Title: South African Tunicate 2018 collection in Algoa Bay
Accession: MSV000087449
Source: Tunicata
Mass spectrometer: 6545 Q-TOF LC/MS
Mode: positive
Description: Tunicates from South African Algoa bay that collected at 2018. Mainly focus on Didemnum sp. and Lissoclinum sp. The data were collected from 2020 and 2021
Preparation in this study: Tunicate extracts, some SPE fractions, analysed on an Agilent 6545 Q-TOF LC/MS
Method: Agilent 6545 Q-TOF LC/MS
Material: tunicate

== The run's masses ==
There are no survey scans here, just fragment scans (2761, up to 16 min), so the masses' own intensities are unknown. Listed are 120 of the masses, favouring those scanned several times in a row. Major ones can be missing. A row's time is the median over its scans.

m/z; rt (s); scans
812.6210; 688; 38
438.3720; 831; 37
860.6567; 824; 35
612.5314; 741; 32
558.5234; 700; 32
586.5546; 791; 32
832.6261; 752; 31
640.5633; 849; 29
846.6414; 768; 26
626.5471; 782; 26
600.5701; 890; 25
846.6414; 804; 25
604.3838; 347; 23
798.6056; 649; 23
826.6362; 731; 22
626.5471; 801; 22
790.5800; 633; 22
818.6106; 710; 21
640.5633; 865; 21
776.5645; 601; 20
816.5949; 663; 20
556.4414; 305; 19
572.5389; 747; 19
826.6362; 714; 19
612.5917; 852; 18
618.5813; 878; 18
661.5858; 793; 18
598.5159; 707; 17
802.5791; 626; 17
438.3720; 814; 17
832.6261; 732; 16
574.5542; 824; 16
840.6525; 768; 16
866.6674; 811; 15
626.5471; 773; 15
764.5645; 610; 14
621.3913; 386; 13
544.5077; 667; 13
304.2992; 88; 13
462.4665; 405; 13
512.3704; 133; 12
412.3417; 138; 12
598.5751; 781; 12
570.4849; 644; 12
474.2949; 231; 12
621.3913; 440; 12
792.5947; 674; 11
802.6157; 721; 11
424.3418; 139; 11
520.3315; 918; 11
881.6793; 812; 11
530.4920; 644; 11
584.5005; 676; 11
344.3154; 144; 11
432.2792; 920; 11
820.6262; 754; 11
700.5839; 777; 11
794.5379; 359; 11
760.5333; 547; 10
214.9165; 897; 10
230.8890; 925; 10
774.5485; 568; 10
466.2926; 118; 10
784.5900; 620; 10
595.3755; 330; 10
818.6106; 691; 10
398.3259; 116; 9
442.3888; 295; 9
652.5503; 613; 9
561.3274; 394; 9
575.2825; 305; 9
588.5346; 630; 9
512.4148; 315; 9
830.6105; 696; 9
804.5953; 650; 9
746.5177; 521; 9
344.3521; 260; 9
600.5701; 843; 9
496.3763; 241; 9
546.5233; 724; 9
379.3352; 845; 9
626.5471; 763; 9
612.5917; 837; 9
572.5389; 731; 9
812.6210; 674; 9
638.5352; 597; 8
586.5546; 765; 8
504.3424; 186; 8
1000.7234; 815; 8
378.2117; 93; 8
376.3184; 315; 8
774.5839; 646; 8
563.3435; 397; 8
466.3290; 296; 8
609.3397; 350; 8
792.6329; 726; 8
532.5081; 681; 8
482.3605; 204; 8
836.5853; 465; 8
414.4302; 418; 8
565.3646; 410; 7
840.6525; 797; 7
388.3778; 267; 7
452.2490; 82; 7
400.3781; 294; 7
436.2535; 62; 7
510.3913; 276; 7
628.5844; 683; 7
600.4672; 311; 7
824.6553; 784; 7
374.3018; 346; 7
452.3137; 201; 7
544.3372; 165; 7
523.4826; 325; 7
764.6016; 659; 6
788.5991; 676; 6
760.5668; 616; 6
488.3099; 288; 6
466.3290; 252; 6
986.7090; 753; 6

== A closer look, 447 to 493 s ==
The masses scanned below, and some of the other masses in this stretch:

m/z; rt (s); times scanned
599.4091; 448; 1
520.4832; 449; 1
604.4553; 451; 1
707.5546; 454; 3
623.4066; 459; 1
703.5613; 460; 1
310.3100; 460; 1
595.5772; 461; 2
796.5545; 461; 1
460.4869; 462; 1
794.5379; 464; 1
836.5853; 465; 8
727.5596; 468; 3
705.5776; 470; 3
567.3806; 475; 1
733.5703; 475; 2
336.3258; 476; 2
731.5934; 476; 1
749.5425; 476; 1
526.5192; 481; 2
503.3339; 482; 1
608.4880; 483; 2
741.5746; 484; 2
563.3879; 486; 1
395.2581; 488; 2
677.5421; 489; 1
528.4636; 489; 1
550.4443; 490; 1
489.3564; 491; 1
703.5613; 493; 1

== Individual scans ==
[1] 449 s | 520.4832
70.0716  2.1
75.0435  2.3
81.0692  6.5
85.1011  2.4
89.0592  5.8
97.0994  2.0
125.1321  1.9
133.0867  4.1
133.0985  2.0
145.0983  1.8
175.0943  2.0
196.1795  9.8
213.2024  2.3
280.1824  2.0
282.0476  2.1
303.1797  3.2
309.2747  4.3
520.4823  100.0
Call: Low-mass fragments fit 125.1321 C9H17+, 89.0592 C4H9O2+, 85.1011 C6H13+, 81.0692 C6H9+, 75.0435 C3H7O2+. Possible markers: 89.0592 (polyethylene glycol unit).

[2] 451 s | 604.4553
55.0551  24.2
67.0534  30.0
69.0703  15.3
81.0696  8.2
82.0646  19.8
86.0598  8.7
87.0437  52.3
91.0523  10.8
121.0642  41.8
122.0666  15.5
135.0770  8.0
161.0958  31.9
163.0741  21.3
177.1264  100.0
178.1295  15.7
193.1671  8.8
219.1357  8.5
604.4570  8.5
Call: Tentative composition C34H63NNaO6+. Another ion of the same compound would help confirm this. (p = 0.50).
Fragment ions: 67.0534 C5H7+ | 69.0703 C5H9+ | 81.0696 C6H9+ | 82.0646 C5H8N+ | 86.0598 C4H8NO+ | 87.0437 C4H7O2+ | 121.0642 C8H9O+ | 135.0770 C7H12NaO+ | 161.0958 C11H13O+ | 163.0741 C10H11O2+ | 177.1264 C12H17O+ | 219.1357 C12H20NaO2+ | 604.4570 C34H63NNaO6+ (precursor)

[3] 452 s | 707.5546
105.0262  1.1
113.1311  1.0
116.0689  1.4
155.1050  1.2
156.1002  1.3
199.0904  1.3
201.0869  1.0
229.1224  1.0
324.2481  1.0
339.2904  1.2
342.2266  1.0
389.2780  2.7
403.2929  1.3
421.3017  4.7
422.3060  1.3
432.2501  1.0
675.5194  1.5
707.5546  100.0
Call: Unassigned.

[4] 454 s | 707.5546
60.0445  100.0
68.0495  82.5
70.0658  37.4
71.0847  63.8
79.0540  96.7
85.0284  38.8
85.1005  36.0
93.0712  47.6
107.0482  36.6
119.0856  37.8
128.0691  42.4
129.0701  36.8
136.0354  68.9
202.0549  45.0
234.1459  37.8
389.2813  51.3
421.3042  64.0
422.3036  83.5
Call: Low-mass fragments fit 129.0701 C10H9+, 119.0856 C9H11+, 85.1005 C6H13+, 85.0284 C4H5O2+, 79.0540 C6H7+, 71.0847 C5H11+, 68.0495 C4H6N+, 60.0445 C2H6NO+.

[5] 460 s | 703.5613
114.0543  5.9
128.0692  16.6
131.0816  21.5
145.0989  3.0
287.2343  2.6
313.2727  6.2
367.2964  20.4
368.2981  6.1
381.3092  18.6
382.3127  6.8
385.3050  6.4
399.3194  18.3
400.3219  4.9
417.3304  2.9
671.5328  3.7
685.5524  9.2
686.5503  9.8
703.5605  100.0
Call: Tentative composition C42H75N2O6+. (p = 0.77).
Fragment ions: 114.0543 C5H8NO2+ | 128.0692 C6H10NO2+ | 131.0816 C5H11N2O2+ | 287.2343 C20H31O+ | 313.2727 C19H37O3+ | 367.2964 C26H39O+ | 381.3092 C22H41N2O3+ | 385.3050 C21H41N2O4+ | 399.3194 C22H43N2O4+ | 417.3304 C22H45N2O5+ | 671.5328 C41H71N2O5+ (loss of CH4O) | 685.5524 C42H73N2O5+ (loss of H2O) | 703.5605 C42H75N2O6+ (precursor)

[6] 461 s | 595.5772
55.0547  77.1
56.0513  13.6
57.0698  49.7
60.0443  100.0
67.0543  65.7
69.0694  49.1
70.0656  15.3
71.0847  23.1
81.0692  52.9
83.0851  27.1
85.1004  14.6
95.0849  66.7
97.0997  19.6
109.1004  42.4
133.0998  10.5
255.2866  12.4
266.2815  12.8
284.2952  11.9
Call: Tentative composition C37H75N2O3+. (p = 0.60).
Fragment ions: 55.0547 C4H7+ | 57.0698 C4H9+ | 60.0443 C2H6NO+ | 67.0543 C5H7+ | 69.0694 C5H9+ | 70.0656 C4H8N+ | 71.0847 C5H11+ | 81.0692 C6H9+ | 83.0851 C6H11+ | 85.1004 C6H13+ | 95.0849 C7H11+ | 109.1004 C8H13+ | 133.0998 C10H13+ | 284.2952 C18H38NO+

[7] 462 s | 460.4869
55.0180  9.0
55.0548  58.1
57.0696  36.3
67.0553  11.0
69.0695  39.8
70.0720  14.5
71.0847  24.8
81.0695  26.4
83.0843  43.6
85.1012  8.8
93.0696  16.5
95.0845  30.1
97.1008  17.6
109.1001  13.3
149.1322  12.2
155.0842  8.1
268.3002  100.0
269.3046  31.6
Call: Low-mass fragments fit 155.0842 C12H11+, 149.1322 C11H17+, 109.1001 C8H13+, 97.1008 C7H13+, 95.0845 C7H11+, 93.0696 C7H9+, 85.1012 C6H13+, 81.0695 C6H9+, 71.0847 C5H11+, 69.0695 C5H9+, 57.0696 C4H9+, 55.0548 C4H7+, 55.0180 C3H3O+.

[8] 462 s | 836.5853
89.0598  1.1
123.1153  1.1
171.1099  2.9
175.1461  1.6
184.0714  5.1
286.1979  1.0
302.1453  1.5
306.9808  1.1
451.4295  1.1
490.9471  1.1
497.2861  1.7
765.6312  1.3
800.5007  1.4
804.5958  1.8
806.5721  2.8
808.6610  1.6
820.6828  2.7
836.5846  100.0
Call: Neutral losses: CH2O to 806.5721. Low-mass fragments fit 89.0598 C4H9O2+. Possible markers: 89.0598 (polyethylene glycol unit).

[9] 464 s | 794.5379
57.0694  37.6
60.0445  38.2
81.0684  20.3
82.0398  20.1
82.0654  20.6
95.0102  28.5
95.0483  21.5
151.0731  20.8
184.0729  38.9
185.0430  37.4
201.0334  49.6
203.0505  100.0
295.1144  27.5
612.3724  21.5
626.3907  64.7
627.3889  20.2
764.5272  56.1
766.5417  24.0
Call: Neutral losses: CO to 766.5417, CH2O to 764.5272. Low-mass fragments fit 82.0654 C5H8N+, 60.0445 C2H6NO+, 57.0694 C4H9+.

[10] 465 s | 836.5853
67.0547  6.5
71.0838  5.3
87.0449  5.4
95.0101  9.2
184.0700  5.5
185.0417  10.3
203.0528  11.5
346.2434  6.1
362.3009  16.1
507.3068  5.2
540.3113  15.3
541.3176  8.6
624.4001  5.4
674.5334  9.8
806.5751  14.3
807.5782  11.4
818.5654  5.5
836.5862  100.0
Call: Low-mass fragments fit 67.0547 C5H7+.

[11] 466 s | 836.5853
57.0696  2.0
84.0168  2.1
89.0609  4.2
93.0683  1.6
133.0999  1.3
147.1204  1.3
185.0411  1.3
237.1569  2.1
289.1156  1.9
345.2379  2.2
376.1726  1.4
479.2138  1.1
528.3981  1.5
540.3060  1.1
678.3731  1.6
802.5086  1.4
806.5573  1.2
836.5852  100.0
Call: Low-mass fragments fit 133.0999 C10H13+, 57.0696 C4H9+.

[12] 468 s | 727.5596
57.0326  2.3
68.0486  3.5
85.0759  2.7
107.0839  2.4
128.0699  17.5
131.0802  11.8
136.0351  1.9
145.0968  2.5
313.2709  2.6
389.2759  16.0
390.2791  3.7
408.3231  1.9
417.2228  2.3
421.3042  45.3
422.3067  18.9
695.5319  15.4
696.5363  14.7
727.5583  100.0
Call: Neutral losses: CH4O to 695.5319. Low-mass fragments fit 145.0968 C6H13N2O2+, 131.0802 C5H11N2O2+, 85.0759 C4H9N2+, 68.0486 C4H6N+, 57.0326 C3H5O+.

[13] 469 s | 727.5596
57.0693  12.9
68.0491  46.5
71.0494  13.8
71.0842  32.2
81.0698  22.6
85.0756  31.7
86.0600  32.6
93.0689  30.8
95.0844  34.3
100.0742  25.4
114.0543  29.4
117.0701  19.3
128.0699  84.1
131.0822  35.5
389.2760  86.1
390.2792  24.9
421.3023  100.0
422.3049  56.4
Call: Low-mass fragments fit 117.0701 C9H9+, 114.0543 C5H8NO2+, 95.0844 C7H11+, 93.0689 C7H9+, 86.0600 C4H8NO+, 85.0756 C4H9N2+, 81.0698 C6H9+, 71.0494 C4H7O+, 68.0491 C4H6N+, 57.0693 C4H9+.

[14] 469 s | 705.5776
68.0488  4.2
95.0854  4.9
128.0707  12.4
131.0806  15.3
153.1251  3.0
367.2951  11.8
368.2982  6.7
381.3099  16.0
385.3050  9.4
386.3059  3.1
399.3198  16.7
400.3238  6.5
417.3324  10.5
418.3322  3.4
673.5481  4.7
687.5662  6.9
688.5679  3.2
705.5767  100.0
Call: Neutral losses: H2O to 687.5662, CH4O to 673.5481. Low-mass fragments fit 131.0806 C5H11N2O2+, 128.0707 C6H10NO2+, 95.0854 C7H11+, 68.0488 C4H6N+.

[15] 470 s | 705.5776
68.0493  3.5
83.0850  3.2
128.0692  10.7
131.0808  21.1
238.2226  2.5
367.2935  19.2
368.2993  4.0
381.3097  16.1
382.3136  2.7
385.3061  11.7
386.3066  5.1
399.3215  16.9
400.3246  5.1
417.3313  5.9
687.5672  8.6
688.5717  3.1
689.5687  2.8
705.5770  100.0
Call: Low-mass fragments fit 131.0808 C5H11N2O2+, 83.0850 C6H11+, 68.0493 C4H6N+.

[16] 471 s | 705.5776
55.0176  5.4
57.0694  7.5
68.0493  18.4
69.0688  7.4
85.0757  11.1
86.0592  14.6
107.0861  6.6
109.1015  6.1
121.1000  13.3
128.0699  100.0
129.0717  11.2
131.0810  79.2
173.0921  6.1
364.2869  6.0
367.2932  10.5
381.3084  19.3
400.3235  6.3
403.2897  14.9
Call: Ranked ion formulas (unconfirmed): C42H77N2O6+ 0.25. Low-mass fragments fit 131.0810 C5H11N2O2+, 121.1000 C9H13+, 109.1015 C8H13+, 86.0592 C4H8NO+, 85.0757 C4H9N2+, 69.0688 C5H9+, 68.0493 C4H6N+, 57.0694 C4H9+, 55.0176 C3H3O+.

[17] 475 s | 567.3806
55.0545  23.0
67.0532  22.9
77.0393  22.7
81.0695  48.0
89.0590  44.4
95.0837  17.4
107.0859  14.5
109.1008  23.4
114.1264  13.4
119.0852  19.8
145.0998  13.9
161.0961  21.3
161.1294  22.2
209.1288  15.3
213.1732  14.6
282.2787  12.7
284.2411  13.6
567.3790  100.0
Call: Low-mass fragments fit 145.0998 C11H13+, 119.0852 C9H11+, 114.1264 C7H16N+, 109.1008 C8H13+, 107.0859 C8H11+, 89.0590 C4H9O2+, 81.0695 C6H9+, 67.0532 C5H7+, 55.0545 C4H7+. Possible markers: 89.0590 (polyethylene glycol unit).

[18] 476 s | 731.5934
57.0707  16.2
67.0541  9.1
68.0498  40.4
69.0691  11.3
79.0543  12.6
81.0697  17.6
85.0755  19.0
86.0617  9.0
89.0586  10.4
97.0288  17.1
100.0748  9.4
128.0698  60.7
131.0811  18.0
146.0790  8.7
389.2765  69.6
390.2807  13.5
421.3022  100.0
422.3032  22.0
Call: Ranked ion formulas (unconfirmed): C44H79N2O6+ 0.19. Low-mass fragments fit 131.0811 C5H11N2O2+, 97.0288 C5H5O2+, 89.0586 C4H9O2+, 85.0755 C4H9N2+, 81.0697 C6H9+, 79.0543 C6H7+, 69.0691 C5H9+, 68.0498 C4H6N+, 67.0541 C5H7+.

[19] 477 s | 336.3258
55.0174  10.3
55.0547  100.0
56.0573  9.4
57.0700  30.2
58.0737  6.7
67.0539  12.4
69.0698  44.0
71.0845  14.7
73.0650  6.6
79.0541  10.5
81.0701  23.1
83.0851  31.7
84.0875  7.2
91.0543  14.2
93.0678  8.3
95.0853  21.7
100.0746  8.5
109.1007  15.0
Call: Composition C22H42NO+; not identified further. (p = 0.99).
Fragment ions: 55.0174 C3H3O+ | 55.0547 C4H7+ | 57.0700 C4H9+ | 67.0539 C5H7+ | 69.0698 C5H9+ | 71.0845 C5H11+ | 73.0650 C4H9O+ | 79.0541 C6H7+ | 81.0701 C6H9+ | 83.0851 C6H11+ | 91.0543 C7H7+ | 95.0853 C7H11+ | 100.0746 C5H10NO+ | 109.1007 C8H13+

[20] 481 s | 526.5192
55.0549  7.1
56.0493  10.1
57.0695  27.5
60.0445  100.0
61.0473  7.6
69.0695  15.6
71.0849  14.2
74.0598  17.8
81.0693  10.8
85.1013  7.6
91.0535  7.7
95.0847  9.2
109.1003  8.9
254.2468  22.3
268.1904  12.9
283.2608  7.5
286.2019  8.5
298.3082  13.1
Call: Tentative composition C33H68NO3+. (p = 0.71).
Fragment ions: 55.0549 C4H7+ | 56.0493 C3H6N+ | 57.0695 C4H9+ | 60.0445 C2H6NO+ | 69.0695 C5H9+ | 71.0849 C5H11+ | 74.0598 C3H8NO+ | 81.0693 C6H9+ | 85.1013 C6H13+ | 91.0535 C7H7+ | 95.0847 C7H11+ | 109.1003 C8H13+ | 254.2468 C16H32NO+ | 283.2608 C18H35O2+ | 298.3082 C19H40NO+

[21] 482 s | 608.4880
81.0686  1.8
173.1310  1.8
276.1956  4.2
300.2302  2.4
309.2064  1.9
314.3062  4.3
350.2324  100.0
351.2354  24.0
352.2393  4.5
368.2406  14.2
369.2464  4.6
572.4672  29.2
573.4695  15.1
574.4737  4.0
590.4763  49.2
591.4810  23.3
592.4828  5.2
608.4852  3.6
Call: Tentative composition C36H66NO6+. (p = 0.68).
Fragment ions: 276.1956 C17H26NO2+ | 350.2324 C20H32NO4+ | 368.2406 C20H34NO5+ | 572.4672 C36H62NO4+ (loss of 2 H2O) | 590.4763 C36H64NO5+ (loss of H2O) | 608.4852 C36H66NO6+ (precursor)

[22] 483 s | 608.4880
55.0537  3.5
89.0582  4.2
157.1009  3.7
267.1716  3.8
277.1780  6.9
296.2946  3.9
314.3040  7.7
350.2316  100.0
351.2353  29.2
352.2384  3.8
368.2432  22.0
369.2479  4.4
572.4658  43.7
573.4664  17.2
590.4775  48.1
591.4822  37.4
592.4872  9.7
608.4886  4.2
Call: Tentative composition C36H66NO6+. (p = 0.68).
Fragment ions: 277.1780 C17H25O3+ | 314.3040 C19H40NO2+ | 350.2316 C20H32NO4+ | 368.2432 C20H34NO5+ | 572.4658 C36H62NO4+ (loss of 2 H2O) | 590.4775 C36H64NO5+ (loss of H2O) | 591.4822 C36H65NO5+• | 608.4886 C36H66NO6+ (precursor)

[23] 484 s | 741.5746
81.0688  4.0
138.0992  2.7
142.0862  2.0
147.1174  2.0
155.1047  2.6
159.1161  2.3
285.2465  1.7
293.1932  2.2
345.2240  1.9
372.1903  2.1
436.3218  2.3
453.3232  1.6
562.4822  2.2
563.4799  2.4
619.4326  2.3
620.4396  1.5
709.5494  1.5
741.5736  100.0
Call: Low-mass fragments fit 159.1161 C12H15+, 142.0862 C7H12NO2+, 81.0688 C6H9+.

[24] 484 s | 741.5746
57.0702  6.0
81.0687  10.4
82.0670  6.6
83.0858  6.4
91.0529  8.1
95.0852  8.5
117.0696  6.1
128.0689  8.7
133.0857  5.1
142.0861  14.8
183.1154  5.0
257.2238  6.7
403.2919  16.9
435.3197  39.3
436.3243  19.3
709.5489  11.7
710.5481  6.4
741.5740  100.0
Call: Low-mass fragments fit 142.0861 C7H12NO2+, 133.0857 C6H13O3+, 117.0696 C9H9+, 95.0852 C7H11+, 83.0858 C6H11+, 81.0687 C6H9+, 57.0702 C4H9+.

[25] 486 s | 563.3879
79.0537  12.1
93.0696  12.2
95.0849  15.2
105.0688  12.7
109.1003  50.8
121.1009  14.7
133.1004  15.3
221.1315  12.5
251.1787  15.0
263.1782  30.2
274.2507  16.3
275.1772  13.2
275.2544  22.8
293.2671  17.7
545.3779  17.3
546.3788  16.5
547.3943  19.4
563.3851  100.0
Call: Low-mass fragments fit 133.1004 C10H13+, 121.1009 C9H13+, 109.1003 C8H13+, 105.0688 C8H9+, 95.0849 C7H11+, 93.0696 C7H9+, 79.0537 C6H7+.

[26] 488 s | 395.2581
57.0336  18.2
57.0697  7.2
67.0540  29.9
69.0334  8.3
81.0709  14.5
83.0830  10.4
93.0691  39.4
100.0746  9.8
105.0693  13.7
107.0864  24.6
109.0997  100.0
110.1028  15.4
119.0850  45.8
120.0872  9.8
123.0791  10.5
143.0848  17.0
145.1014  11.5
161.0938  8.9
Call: Tentative composition C26H35O3+. (p = 0.60).
Fragment ions: 57.0336 C3H5O+ | 57.0697 C4H9+ | 67.0540 C5H7+ | 69.0334 C4H5O+ | 93.0691 C7H9+ | 105.0693 C8H9+ | 119.0850 C9H11+ | 123.0791 C8H11O+ | 143.0848 C11H11+ | 145.1014 C11H13+

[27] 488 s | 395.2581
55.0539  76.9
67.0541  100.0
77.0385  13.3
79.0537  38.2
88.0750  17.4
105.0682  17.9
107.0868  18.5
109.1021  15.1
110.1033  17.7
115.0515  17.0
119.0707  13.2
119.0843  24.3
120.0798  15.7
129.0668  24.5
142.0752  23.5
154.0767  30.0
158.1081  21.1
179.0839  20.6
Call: Low-mass fragments fit 120.0798 C8H10N+, 119.0843 C9H11+, 119.0707 C5H11O3+, 88.0750 C4H10NO+, 79.0537 C6H7+, 77.0385 C6H5+, 67.0541 C5H7+, 55.0539 C4H7+. Possible markers: 120.0798 (phenylalanine immonium).

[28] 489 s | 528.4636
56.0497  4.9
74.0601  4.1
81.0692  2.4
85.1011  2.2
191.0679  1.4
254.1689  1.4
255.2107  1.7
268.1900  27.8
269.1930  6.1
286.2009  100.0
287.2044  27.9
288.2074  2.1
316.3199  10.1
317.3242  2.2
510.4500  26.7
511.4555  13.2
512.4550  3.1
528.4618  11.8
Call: Tentative composition C31H62NO5+. (p = 0.64).
Fragment ions: 56.0497 C3H6N+ | 74.0601 C3H8NO+ | 268.1900 C15H26NO3+ | 286.2009 C15H28NO4+ | 316.3199 C19H42NO2+ | 510.4500 C31H60NO4+ (loss of H2O) | 528.4618 C31H62NO5+ (precursor)

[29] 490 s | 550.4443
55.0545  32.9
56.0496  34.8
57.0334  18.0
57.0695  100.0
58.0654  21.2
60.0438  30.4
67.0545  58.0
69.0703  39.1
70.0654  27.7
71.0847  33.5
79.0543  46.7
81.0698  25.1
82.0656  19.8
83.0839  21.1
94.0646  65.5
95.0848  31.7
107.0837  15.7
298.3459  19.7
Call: Ranked ion formulas (unconfirmed): C33H60NO5+ 0.44. Low-mass fragments fit 95.0848 C7H11+, 94.0646 C6H8N+, 82.0656 C5H8N+, 81.0698 C6H9+, 79.0543 C6H7+, 71.0847 C5H11+, 70.0654 C4H8N+, 69.0703 C5H9+, 67.0545 C5H7+, 60.0438 C2H6NO+, 58.0654 C3H8N+, 57.0695 C4H9+, 57.0334 C3H5O+, 56.0496 C3H6N+, 55.0545 C4H7+. Possible markers: 70.0654 (proline immonium).

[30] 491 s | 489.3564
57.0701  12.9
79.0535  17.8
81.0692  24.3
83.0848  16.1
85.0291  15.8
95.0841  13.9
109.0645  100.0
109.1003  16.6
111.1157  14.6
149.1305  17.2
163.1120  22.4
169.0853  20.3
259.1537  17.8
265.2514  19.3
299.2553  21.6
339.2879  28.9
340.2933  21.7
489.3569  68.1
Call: Tentative composition C30H49O5+. (p = 0.83).
Fragment ions: 57.0701 C4H9+ | 79.0535 C6H7+ | 81.0692 C6H9+ | 83.0848 C6H11+ | 85.0291 C4H5O2+ | 109.0645 C7H9O+ | 109.1003 C8H13+ | 111.1157 C8H15+ | 163.1120 C11H15O+ | 169.0853 C9H13O3+ | 259.1537 C13H23O5+ | 265.2514 C18H33O+ | 299.2553 C18H35O3+ | 339.2879 C21H39O3+ | 489.3569 C30H49O5+ (precursor)

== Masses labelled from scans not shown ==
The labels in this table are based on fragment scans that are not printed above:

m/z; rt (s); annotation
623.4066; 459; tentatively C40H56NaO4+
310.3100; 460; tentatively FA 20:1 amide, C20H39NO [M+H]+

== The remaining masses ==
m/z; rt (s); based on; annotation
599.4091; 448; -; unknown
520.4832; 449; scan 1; unknown
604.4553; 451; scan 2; tentatively C34H63NNaO6+
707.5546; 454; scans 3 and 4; unknown
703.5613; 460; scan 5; tentatively C42H75N2O6+
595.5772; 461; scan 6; tentatively C37H75N2O3+
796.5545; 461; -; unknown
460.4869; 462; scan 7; unknown
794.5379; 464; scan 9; unknown
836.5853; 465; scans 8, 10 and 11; unknown
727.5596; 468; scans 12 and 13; unknown
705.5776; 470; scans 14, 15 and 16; unknown
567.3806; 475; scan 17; unknown
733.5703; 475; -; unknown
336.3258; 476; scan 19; C22H42NO+
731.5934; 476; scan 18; unknown
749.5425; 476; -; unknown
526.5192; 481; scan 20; tentatively C33H68NO3+
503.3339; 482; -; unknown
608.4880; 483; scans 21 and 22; tentatively C36H66NO6+
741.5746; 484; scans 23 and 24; unknown
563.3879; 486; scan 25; unknown
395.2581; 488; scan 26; tentatively C26H35O3+
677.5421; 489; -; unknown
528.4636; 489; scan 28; tentatively C31H62NO5+
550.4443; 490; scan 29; unknown
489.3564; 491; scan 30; tentatively C30H49O5+
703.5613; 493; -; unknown